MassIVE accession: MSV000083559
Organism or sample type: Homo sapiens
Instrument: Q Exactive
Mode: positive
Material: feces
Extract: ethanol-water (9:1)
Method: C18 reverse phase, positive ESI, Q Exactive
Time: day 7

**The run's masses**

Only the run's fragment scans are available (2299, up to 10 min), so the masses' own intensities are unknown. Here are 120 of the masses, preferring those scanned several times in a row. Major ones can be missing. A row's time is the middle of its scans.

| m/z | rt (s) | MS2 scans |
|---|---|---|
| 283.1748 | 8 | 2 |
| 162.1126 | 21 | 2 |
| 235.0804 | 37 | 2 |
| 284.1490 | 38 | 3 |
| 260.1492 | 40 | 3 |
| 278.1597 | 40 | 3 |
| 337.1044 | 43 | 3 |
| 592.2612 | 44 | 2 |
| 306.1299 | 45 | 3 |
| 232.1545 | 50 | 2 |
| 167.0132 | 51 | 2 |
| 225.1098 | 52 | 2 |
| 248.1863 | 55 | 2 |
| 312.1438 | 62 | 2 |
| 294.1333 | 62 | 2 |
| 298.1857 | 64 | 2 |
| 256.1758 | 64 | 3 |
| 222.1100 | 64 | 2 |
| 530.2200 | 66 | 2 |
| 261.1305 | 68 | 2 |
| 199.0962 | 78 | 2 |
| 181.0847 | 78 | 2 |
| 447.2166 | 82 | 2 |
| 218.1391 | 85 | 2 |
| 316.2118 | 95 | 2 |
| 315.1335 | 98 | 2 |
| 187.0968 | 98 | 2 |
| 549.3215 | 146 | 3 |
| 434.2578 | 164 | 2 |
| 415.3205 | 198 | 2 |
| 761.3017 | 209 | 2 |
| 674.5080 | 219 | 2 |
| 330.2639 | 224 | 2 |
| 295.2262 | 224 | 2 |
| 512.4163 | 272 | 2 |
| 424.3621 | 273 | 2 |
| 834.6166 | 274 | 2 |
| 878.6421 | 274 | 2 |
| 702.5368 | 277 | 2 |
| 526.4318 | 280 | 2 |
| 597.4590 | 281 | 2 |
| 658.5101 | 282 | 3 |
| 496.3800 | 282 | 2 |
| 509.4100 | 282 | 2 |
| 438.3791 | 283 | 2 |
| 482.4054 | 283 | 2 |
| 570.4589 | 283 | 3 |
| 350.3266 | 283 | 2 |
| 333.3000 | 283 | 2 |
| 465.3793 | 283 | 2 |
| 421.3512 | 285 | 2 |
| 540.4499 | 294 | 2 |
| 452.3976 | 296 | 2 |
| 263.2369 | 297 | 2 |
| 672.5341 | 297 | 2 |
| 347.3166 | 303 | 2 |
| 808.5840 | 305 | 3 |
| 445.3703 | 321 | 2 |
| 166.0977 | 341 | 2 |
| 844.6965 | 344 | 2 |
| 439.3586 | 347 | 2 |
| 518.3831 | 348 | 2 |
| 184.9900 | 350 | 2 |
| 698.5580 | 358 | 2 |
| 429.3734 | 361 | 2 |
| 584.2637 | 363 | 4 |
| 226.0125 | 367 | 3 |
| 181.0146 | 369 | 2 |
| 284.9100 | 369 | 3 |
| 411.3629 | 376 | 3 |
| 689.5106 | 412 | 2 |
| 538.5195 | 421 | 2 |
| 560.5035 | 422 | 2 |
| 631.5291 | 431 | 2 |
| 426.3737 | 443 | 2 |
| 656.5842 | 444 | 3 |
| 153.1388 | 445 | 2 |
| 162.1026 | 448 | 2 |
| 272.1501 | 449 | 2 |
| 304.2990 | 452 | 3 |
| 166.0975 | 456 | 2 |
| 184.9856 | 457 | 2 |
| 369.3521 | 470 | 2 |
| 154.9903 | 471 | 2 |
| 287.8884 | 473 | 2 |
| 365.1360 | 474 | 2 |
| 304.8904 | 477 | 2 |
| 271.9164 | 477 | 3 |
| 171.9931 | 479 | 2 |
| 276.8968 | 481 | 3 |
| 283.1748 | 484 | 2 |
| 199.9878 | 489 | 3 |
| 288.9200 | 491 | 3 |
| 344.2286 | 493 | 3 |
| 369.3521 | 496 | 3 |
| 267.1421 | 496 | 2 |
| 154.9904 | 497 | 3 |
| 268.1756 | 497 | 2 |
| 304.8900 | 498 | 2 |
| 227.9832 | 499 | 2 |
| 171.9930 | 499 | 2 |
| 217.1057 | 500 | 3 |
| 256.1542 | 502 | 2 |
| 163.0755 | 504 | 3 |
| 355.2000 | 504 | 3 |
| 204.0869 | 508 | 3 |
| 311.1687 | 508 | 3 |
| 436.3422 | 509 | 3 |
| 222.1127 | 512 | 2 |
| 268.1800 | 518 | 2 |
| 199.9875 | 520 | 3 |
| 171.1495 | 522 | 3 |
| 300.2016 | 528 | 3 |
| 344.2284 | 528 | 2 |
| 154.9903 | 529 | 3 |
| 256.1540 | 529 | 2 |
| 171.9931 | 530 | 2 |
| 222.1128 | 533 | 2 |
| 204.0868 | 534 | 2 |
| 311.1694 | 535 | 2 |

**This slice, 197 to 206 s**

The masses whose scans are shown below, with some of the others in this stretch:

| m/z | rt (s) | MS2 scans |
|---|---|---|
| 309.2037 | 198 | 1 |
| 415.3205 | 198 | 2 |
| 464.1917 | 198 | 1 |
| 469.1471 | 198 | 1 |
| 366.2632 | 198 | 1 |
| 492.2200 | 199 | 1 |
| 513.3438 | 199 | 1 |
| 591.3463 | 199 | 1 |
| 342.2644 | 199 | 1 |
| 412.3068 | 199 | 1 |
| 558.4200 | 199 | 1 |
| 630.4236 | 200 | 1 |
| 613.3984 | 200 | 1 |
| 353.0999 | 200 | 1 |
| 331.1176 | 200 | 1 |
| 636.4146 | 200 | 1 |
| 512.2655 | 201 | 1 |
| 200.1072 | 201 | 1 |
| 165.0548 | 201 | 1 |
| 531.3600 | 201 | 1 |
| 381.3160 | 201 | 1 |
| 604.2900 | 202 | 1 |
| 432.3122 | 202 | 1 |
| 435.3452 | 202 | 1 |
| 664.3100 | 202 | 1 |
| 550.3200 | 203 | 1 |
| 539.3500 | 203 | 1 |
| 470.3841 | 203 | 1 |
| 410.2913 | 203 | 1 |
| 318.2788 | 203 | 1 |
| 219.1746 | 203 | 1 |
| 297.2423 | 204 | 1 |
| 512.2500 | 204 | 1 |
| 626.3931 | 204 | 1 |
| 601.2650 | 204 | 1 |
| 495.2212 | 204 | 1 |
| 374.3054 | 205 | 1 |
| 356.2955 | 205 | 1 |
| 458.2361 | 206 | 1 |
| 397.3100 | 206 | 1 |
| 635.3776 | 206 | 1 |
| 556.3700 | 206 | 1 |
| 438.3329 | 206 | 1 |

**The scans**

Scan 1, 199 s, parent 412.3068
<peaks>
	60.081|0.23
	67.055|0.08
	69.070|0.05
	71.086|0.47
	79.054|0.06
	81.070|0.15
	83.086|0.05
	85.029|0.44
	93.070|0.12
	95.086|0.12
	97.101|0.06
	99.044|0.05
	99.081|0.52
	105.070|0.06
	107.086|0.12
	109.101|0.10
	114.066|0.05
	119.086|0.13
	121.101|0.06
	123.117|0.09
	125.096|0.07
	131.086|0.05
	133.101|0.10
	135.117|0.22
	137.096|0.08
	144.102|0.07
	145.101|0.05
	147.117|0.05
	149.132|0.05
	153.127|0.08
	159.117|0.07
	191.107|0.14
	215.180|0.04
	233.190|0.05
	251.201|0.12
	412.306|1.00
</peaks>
CAR 16:2;O, C23H41NO5, [M+H]+; acylcarnitine by its class-specific fragments.
Assigned peaks: 60.081 C3H10N+; 67.055 C5H7+; 69.070 C5H9+; 71.086 C5H11+; 79.054 C6H7+; 81.070 C6H9+; 83.086 C6H11+; 85.029 C4H5O2+; 93.070 C7H9+; 95.086 C7H11+; 97.101 C7H13+; 99.044 C5H7O2+; 99.081 C6H11O+; 105.070 C8H9+; 107.086 C8H11+; 109.101 C8H13+; 119.086 C9H11+; 121.101 C9H13+; 123.117 C9H15+; 125.096 C8H13O+; 131.086 C10H11+; 133.101 C10H13+; 135.117 C10H15+; 137.096 C9H13O+; 144.102 C7H14NO2+; 145.101 C11H13+; 147.117 C11H15+; 149.132 C11H17+; 153.127 C10H17O+; 159.117 C12H15+; 191.107 C12H15O2+; 215.180 C16H23+; 233.190 C16H25O+; 251.201 C16H27O2+; 412.306 C23H42NO5+ (precursor)

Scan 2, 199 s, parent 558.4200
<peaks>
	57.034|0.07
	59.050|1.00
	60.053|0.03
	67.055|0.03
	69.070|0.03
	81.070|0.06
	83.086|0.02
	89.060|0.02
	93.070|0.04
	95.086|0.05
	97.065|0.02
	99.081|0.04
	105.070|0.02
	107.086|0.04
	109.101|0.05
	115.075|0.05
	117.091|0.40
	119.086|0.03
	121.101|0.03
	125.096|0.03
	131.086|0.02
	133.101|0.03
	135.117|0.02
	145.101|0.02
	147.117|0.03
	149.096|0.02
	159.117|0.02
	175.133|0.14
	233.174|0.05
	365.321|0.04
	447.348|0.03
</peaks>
Likely PPG (9), CC(O)COC(C)COC(C)COC(C)COC(C)COC(C)COC(C)COC(C)COC(C)CO (C27H56O10, [M+NH4]+). Likely class: Organooxygen compounds.
Possible structures for C27H56O10 [M+NH4]+ (probability): 0.89 PPG (9), CC(O)COC(C)COC(C)COC(C)COC(C)COC(C)COC(C)COC(C)COC(C)CO; 0.11 none of these
Assigned peaks: 57.034 C3H5O+; 59.050 C3H7O+; 81.070 C6H9+; 95.086 C7H11+; 99.081 C6H11O+; 107.086 C8H11+; 109.101 C8H13+; 115.075 C6H11O2+; 117.091 C6H13O2+; 175.133 C9H19O3+; 233.174 C12H25O4+

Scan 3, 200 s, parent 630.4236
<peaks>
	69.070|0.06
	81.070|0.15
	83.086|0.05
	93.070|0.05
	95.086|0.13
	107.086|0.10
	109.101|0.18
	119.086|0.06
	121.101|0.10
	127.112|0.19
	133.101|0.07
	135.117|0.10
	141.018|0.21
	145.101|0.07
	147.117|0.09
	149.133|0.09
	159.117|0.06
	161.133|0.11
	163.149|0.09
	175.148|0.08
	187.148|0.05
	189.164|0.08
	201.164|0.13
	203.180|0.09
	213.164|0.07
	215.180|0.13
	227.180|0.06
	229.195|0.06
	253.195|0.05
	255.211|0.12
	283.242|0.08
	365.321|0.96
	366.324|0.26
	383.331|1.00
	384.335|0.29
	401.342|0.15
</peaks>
Ion formula probably C33H60NO10+. This ion alone may not settle the call.

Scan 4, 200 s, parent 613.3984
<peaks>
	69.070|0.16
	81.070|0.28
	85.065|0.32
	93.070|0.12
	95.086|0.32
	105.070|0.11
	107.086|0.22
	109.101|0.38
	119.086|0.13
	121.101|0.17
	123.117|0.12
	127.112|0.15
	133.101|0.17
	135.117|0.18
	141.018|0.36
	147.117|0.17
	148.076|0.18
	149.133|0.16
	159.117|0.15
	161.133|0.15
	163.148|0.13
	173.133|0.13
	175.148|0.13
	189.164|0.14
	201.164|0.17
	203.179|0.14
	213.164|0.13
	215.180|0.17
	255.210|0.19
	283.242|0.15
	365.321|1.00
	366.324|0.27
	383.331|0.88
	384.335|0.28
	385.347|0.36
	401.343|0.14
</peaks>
C33H57O10+; most likely C33H56O10 as [M+H]+. No structure assigned. Likely class: Steroids and steroid derivatives.
Assigned peaks: 69.070 C5H9+; 81.070 C6H9+; 85.065 C5H9O+; 93.070 C7H9+; 95.086 C7H11+; 105.070 C8H9+; 107.086 C8H11+; 109.101 C8H13+; 119.086 C9H11+; 121.101 C9H13+; 123.117 C9H15+; 127.112 C8H15O+; 133.101 C10H13+; 135.117 C10H15+; 141.018 C6H5O4+; 147.117 C11H15+; 149.133 C11H17+; 159.117 C12H15+; 161.133 C12H17+; 163.148 C12H19+; 173.133 C13H17+; 175.148 C13H19+; 189.164 C14H21+; 201.164 C15H21+; 203.179 C15H23+; 213.164 C16H21+; 215.180 C16H23+; 255.210 C19H27+; 283.242 C21H31+; 383.331 C27H43O+; 385.347 C27H45O+; 401.343 C27H45O2+

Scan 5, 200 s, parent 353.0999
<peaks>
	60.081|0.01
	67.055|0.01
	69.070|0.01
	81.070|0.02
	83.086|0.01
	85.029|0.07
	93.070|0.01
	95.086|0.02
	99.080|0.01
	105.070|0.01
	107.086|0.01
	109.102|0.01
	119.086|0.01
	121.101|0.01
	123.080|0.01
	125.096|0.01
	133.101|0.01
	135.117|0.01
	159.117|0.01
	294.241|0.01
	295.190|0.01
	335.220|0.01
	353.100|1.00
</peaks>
Ion formula probably C18H18NaO6+.
Assigned peaks: 67.055 C5H7+; 69.070 C5H9+; 81.070 C6H9+; 83.086 C6H11+; 85.029 C4H5O2+; 93.070 C7H9+; 95.086 C7H11+; 99.080 C6H11O+; 105.070 C8H9+; 107.086 C8H11+; 109.102 C8H13+; 119.086 C9H11+; 121.101 C9H13+; 123.080 C8H11O+; 125.096 C8H13O+; 133.101 C10H13+; 135.117 C10H15+; 159.117 C12H15+; 353.100 C18H18NaO6+ (precursor)

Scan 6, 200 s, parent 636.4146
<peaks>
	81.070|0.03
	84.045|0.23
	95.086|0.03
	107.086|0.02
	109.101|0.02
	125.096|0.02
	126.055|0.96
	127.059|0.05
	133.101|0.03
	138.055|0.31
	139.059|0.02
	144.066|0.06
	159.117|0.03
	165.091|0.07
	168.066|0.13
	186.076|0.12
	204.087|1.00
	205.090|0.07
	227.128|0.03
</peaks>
Small ions: 144.066 C6H10NO3+, 84.045 C4H6NO+. No confident formula. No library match.

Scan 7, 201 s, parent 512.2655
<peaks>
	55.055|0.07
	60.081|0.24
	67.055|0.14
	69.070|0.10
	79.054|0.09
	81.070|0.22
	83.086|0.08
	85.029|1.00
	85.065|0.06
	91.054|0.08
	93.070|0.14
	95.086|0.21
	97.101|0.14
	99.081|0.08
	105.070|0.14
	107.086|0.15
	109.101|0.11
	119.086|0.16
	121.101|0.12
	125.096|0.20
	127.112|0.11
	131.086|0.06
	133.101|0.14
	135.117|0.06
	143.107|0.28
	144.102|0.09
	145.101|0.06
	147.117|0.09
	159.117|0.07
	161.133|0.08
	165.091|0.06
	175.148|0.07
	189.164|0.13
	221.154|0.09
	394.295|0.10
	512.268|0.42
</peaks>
Ranked ion formulas (unconfirmed): C29H38NO7+ 0.57; C26H42NO7S+ 0.13. Assuming C29H38NO7+: assigned ions: 221.154 C14H21O2+, 189.164 C14H21+, 175.148 C13H19+, 165.091 C10H13O2+, 161.133 C12H17+, 159.117 C12H15+, 147.117 C11H15+, 145.101 C11H13+, 144.102 C7H14NO2+, 143.107 C8H15O2+, 135.117 C10H15+, 133.101 C10H13+, 131.086 C10H11+, 127.112 C8H15O+, 125.096 C8H13O+, 121.101 C9H13+, 119.086 C9H11+, 109.101 C8H13+, 107.086 C8H11+, 105.070 C8H9+, 99.081 C6H11O+, 97.101 C7H13+, 95.086 C7H11+, 93.070 C7H9+, 91.054 C7H7+, 85.065 C5H9O+, 85.029 C4H5O2+, 83.086 C6H11+, 81.070 C6H9+, 79.054 C6H7+, 69.070 C5H9+, 67.055 C5H7+, 60.081 C3H10N+, 55.055 C4H7+. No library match.

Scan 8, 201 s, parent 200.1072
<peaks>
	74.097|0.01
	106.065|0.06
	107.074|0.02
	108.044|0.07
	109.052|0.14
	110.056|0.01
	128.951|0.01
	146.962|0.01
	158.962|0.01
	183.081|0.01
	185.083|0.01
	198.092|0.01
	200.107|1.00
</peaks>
C13H14NO+; most likely C13H13NO as [M+H]+. No structure assigned. Likely class: Benzene and substituted derivatives.
Possible structures for C13H13NO [M+H]+ (probability): 0.16 p-(p-Toluidino)phenol, Cc1ccc(Nc2ccc(O)cc2)cc1; 0.03 4-(2-methylanilino)phenol, Cc1ccccc1Nc1ccc(O)cc1; 0.81 none of these
Assigned peaks: 106.065 C7H8N+ (C6H6O lost); 107.074 C7H9N+•; 108.044 C6H6NO+ (C7H8 lost); 109.052 C6H7NO+•; 183.081 C13H11O+ (NH3 lost); 200.107 C13H14NO+ (precursor)

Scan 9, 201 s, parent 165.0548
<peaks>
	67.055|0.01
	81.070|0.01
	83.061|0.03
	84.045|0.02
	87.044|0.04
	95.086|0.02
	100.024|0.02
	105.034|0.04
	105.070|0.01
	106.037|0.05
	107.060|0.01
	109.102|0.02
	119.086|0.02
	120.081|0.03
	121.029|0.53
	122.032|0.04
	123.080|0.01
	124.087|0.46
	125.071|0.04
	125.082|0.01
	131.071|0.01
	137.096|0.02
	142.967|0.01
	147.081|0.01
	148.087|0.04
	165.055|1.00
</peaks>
Ion formula probably C9H9O3+.
Assigned peaks: 105.034 C7H5O+ (C2H4O2 lost); 121.029 C7H5O2+ (C2H4O lost); 165.055 C9H9O3+ (precursor)

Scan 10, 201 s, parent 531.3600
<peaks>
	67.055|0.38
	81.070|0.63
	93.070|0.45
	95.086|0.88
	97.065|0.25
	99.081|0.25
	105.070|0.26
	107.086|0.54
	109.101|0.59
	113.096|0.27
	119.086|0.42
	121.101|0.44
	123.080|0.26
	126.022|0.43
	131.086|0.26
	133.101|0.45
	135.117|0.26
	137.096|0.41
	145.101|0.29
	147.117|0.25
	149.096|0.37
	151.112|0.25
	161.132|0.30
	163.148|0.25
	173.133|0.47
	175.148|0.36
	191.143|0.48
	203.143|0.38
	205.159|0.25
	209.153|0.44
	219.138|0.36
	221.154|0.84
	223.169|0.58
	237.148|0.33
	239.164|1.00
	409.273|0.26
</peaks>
Small ions: 173.133 C13H17+, 163.148 C12H19+, 161.132 C12H17+, 147.117 C11H15+, 145.101 C11H13+, 135.117 C10H15+, 133.101 C10H13+, 131.086 C10H11+, 121.101 C9H13+, 119.086 C9H11+, 109.101 C8H13+, 107.086 C8H11+, 105.070 C8H9+, 95.086 C7H11+, 93.070 C7H9+, 81.070 C6H9+, 67.055 C5H7+. Ranked ion formulas (unconfirmed): C32H52O4P+ 0.23. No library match.

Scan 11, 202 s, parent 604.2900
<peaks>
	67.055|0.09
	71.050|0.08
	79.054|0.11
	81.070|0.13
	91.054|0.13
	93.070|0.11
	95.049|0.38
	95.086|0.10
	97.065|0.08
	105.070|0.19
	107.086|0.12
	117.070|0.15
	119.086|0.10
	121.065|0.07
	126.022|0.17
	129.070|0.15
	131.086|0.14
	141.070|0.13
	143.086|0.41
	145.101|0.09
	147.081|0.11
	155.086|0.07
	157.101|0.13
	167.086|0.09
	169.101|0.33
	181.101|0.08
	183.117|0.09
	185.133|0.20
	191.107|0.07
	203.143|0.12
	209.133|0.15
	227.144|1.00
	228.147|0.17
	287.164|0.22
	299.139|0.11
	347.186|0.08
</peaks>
Small ions: 169.101 C13H13+, 157.101 C12H13+, 155.086 C12H11+, 145.101 C11H13+, 143.086 C11H11+, 141.070 C11H9+, 131.086 C10H11+, 129.070 C10H9+, 119.086 C9H11+, 117.070 C9H9+, 107.086 C8H11+, 105.070 C8H9+, 95.086 C7H11+, 93.070 C7H9+, 91.054 C7H7+, 81.070 C6H9+, 79.054 C6H7+, 71.050 C4H7O+, 67.055 C5H7+. No confident formula. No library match.

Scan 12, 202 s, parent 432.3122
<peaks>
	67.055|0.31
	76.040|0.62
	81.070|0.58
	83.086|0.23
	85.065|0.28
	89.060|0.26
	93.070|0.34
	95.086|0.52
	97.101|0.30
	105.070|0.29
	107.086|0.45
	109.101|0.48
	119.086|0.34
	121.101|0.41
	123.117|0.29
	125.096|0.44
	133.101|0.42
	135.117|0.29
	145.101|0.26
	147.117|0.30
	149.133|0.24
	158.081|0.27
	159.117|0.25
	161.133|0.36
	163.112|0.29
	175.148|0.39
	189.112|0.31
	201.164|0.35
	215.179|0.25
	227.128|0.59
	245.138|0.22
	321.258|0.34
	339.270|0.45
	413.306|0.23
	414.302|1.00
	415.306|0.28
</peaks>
Likely Glycoursodeoxycholic acid, CC(CCC(=O)NCC(=O)O)C1CCC2C3C(O)CC4CC(O)CCC4(C)C3CCC12C or a close isomer (C26H43NO5, [M+H-H2O]+). Likely class: Steroids and steroid derivatives.
Possible structures (probability): 0.05 CC(CCC(=O)NCC(=O)O)C1CCC2C3CC=C4CC(O)CCC4(C)C3CCC12C as [M+H]+; 0.05 Glycoursodeoxycholic acid, CC(CCC(=O)NCC(=O)O)C1CCC2C3C(O)CC4CC(O)CCC4(C)C3CCC12C as [M+H-H2O]+; 0.04 Glycohyodeoxycholic acid, CC(CCC(=O)NCC(=O)O)C1CCC2C3CC(O)C4CC(O)CCC4(C)C3CCC12C as [M+H-H2O]+; 0.86 none of these
Assigned peaks: 67.055 C5H7+; 76.040 C2H6NO2+; 81.070 C6H9+; 83.086 C6H11+; 85.065 C5H9O+; 93.070 C7H9+; 95.086 C7H11+; 97.101 C7H13+; 105.070 C8H9+; 107.086 C8H11+; 109.101 C8H13+; 119.086 C9H11+; 121.101 C9H13+; 123.117 C9H15+; 125.096 C8H13O+; 133.101 C10H13+; 135.117 C10H15+; 145.101 C11H13+; 147.117 C11H15+; 149.133 C11H17+; 158.081 C7H12NO3+; 159.117 C12H15+; 161.133 C12H17+; 163.112 C11H15O+; 175.148 C13H19+; 189.112 C9H17O4+; 201.164 C15H21+; 215.179 C16H23+; 227.128 C12H19O4+; 321.258 C24H33+; 339.270 C24H35O+ (C2H7NO3 lost); 414.302 C26H40NO3+ (H2O lost)

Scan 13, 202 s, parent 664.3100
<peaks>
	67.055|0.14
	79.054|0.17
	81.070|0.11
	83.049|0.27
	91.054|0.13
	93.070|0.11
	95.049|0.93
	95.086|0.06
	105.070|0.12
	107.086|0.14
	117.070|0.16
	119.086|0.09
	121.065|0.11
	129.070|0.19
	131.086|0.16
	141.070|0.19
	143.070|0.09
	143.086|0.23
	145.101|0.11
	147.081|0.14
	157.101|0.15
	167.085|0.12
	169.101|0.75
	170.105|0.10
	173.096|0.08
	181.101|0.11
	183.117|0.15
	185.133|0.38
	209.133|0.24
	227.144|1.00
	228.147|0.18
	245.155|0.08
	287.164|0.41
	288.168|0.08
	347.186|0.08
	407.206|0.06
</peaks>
Ion formula probably C37H46NO10+. This scan alone may not settle the call.
Assigned peaks: 67.055 C5H7+; 79.054 C6H7+; 81.070 C6H9+; 83.049 C5H7O+; 91.054 C7H7+; 93.070 C7H9+; 95.049 C6H7O+; 95.086 C7H11+; 105.070 C8H9+; 107.086 C8H11+; 117.070 C9H9+; 119.086 C9H11+; 121.065 C8H9O+; 129.070 C10H9+; 131.086 C10H11+; 141.070 C11H9+; 143.070 C7H11O3+; 143.086 C11H11+; 145.101 C11H13+; 147.081 C10H11O+; 157.101 C12H13+; 167.085 C13H11+; 169.101 C13H13+; 173.096 C12H13O+; 181.101 C14H13+; 183.117 C14H15+; 185.133 C14H17+; 209.133 C16H17+; 227.144 C16H19O+; 245.155 C16H21O2+; 287.164 C18H23O3+; 347.186 C20H27O5+; 407.206 C22H31O7+

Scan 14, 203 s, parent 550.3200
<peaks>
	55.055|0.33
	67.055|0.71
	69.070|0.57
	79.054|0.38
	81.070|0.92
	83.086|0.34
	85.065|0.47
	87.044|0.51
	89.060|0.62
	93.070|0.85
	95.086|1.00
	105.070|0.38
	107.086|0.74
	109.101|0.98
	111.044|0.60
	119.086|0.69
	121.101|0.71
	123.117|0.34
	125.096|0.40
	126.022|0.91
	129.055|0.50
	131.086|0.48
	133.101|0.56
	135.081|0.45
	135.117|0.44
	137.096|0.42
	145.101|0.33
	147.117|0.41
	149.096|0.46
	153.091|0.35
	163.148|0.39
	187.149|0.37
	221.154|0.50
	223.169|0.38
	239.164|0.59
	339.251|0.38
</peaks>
Ion formula probably C30H48NO6S+.
Assigned peaks: 55.055 C4H7+; 67.055 C5H7+; 69.070 C5H9+; 79.054 C6H7+; 81.070 C6H9+; 83.086 C6H11+; 85.065 C5H9O+; 87.044 C4H7O2+; 93.070 C7H9+; 95.086 C7H11+; 105.070 C8H9+; 107.086 C8H11+; 109.101 C8H13+; 111.044 C6H7O2+; 119.086 C9H11+; 121.101 C9H13+; 123.117 C9H15+; 125.096 C8H13O+; 126.022 C2H8NO3S+; 129.055 C6H9O3+; 131.086 C10H11+; 133.101 C10H13+; 135.081 C9H11O+; 135.117 C10H15+; 137.096 C9H13O+; 145.101 C11H13+; 147.117 C11H15+; 149.096 C10H13O+; 153.091 C9H13O2+; 163.148 C12H19+; 187.149 C14H19+; 221.154 C14H21O2+; 223.169 C14H23O2+; 239.164 C14H23O3+

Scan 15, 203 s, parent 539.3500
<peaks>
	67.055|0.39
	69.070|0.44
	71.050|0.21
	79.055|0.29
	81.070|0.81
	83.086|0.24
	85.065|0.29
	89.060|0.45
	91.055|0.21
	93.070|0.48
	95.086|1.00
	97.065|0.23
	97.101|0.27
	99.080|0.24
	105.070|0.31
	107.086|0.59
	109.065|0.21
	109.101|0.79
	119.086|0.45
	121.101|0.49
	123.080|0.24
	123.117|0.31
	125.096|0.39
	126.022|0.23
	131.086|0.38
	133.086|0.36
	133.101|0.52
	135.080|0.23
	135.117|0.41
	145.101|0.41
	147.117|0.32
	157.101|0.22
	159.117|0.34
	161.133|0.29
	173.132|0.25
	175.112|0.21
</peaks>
Ion formula probably C30H52O6P+.
Assigned peaks: 67.055 C5H7+; 69.070 C5H9+; 71.050 C4H7O+; 79.055 C6H7+; 81.070 C6H9+; 83.086 C6H11+; 85.065 C5H9O+; 91.055 C7H7+; 93.070 C7H9+; 95.086 C7H11+; 97.065 C6H9O+; 97.101 C7H13+; 99.080 C6H11O+; 105.070 C8H9+; 107.086 C8H11+; 109.065 C7H9O+; 109.101 C8H13+; 119.086 C9H11+; 121.101 C9H13+; 123.080 C8H11O+; 123.117 C9H15+; 125.096 C8H13O+; 131.086 C10H11+; 133.101 C10H13+; 135.080 C9H11O+; 135.117 C10H15+; 145.101 C11H13+; 147.117 C11H15+; 157.101 C12H13+; 159.117 C12H15+; 161.133 C12H17+; 173.132 C13H17+; 175.112 C12H15O+

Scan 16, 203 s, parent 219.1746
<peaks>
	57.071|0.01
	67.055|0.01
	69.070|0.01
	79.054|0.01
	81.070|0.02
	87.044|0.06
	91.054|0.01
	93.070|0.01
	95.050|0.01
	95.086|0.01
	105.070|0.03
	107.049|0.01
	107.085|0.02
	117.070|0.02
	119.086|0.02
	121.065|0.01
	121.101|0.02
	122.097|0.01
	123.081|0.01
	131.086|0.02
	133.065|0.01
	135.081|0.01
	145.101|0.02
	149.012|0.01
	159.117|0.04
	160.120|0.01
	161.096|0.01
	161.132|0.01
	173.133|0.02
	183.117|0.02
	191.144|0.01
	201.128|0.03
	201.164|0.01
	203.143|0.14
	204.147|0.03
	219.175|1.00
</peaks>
C15H23O+; most likely C15H22O as [M+H]+. No structure assigned.
Assigned peaks: 57.071 C4H9+; 67.055 C5H7+; 69.070 C5H9+; 81.070 C6H9+; 91.054 C7H7+; 93.070 C7H9+; 95.086 C7H11+; 105.070 C8H9+; 107.085 C8H11+; 117.070 C9H9+; 119.086 C9H11+; 121.065 C8H9O+ (C7H14 lost); 121.101 C9H13+ (C6H10O lost); 131.086 C10H11+ (C5H12O lost); 135.081 C9H11O+ (C6H12 lost); 145.101 C11H13+ (C4H10O lost); 159.117 C12H15+ (C3H8O lost); 161.096 C11H13O+ (C4H10 lost); 161.132 C12H17+ (C3H6O lost); 173.133 C13H17+ (C2H6O lost); 201.164 C15H21+ (H2O lost); 203.143 C14H19O+ (CH4 lost); 219.175 C15H23O+ (precursor)

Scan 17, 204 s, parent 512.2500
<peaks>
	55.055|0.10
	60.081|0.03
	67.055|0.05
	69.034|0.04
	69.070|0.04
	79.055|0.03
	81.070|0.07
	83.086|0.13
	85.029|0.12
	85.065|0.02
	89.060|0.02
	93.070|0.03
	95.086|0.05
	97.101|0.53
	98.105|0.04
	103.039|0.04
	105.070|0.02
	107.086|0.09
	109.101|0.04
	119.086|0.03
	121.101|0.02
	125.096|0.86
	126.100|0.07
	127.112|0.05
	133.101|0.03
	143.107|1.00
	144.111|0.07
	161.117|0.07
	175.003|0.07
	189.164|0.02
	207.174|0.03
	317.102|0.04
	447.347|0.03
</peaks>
Ranked ion formulas (unconfirmed): C25H38NO10+ 0.58. The first would be C25H34O10 as [M+NH4]+. Assuming C25H38NO10+: assigned ions: 161.117 C8H17O3+, 143.107 C8H15O2+, 127.112 C8H15O+, 125.096 C8H13O+, 107.086 C8H11+, 97.101 C7H13+, 95.086 C7H11+, 85.029 C4H5O2+, 83.086 C6H11+, 81.070 C6H9+, 69.070 C5H9+, 69.034 C4H5O+, 67.055 C5H7+, 55.055 C4H7+. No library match.

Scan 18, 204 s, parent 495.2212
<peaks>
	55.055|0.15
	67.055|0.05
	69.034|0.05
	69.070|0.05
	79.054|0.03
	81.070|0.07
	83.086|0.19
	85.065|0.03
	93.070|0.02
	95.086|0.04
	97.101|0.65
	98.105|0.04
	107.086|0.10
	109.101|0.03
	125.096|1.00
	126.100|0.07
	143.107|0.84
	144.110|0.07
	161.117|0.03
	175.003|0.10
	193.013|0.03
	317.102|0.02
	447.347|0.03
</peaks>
Small ions: 107.086 C8H11+, 97.101 C7H13+, 83.086 C6H11+, 81.070 C6H9+, 55.055 C4H7+. Ranked ion formulas (unconfirmed): C25H35O10+ 0.26. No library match.

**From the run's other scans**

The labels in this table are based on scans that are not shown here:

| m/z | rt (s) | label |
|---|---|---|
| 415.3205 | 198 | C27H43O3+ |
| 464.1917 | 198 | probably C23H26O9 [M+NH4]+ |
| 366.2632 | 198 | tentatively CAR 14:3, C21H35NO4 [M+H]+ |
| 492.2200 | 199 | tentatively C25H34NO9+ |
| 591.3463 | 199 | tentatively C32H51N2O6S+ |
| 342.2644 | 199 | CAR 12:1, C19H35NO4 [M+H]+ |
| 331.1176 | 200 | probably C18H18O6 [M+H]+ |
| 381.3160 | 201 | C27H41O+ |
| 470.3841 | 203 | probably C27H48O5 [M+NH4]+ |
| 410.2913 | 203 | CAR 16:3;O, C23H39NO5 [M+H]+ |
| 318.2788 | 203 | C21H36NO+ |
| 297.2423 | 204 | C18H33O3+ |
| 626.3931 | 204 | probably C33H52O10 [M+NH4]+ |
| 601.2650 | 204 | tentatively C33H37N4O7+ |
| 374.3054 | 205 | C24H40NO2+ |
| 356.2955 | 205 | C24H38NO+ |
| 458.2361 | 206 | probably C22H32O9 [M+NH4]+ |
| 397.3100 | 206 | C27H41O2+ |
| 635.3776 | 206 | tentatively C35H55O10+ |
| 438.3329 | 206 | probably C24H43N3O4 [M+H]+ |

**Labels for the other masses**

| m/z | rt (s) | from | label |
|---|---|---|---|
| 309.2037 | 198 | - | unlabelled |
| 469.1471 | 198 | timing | probably [M+Na]+ of the molecule that gives 464.1917 (C23H26O9) |
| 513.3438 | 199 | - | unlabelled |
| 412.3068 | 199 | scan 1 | CAR 16:2;O, C23H41NO5 [M+H]+ |
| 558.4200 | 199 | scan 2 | likely PPG (9), C27H56O10 [M+NH4]+, usually a lab contaminant |
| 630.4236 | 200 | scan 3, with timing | probably [M+NH4]+ of the molecule that gives 613.3984 (C33H56O10) |
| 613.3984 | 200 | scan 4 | probably C33H56O10 [M+H]+ |
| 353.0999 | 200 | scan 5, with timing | probably [M+Na]+ of the molecule that gives 331.1176 (C18H18O6) |
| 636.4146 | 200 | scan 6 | unlabelled |
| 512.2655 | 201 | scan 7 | unlabelled |
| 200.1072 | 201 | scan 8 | probably C13H13NO [M+H]+ |
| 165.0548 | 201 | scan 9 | tentatively C9H9O3+ |
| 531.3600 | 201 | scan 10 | unlabelled |
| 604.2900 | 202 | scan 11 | unlabelled |
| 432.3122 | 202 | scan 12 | likely Glycoursodeoxycholic acid or an isomer, C26H43NO5 [M+H-H2O]+ |
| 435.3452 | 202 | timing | probably [M+H-H2O]+ of the molecule that gives 470.3841 (C27H48O5) |
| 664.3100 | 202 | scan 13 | tentatively C37H46NO10+ |
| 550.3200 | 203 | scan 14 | tentatively C30H48NO6S+ |
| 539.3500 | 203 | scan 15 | tentatively C30H52O6P+ |
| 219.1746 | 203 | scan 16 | probably C15H22O [M+H]+ |
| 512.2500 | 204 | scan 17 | unlabelled |
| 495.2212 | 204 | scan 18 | unlabelled |
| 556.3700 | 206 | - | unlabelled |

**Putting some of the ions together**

- At 198 s, 2 masses probably come from one molecule, C23H26O9: 464.1917 [M+NH4]+ and 469.1471 [M+Na]+.
- At 200 s, 2 masses probably come from one molecule, C33H56O10: 613.3984 [M+H]+ and 630.4236 [M+NH4]+.
- At 200 s, 2 masses probably come from one molecule, C18H18O6: 331.1176 [M+H]+ and 353.0999 [M+Na]+.
- At 203 s, 2 masses probably come from one molecule, C27H48O5: 470.3841 [M+NH4]+ and 435.3452 [M+H-H2O]+.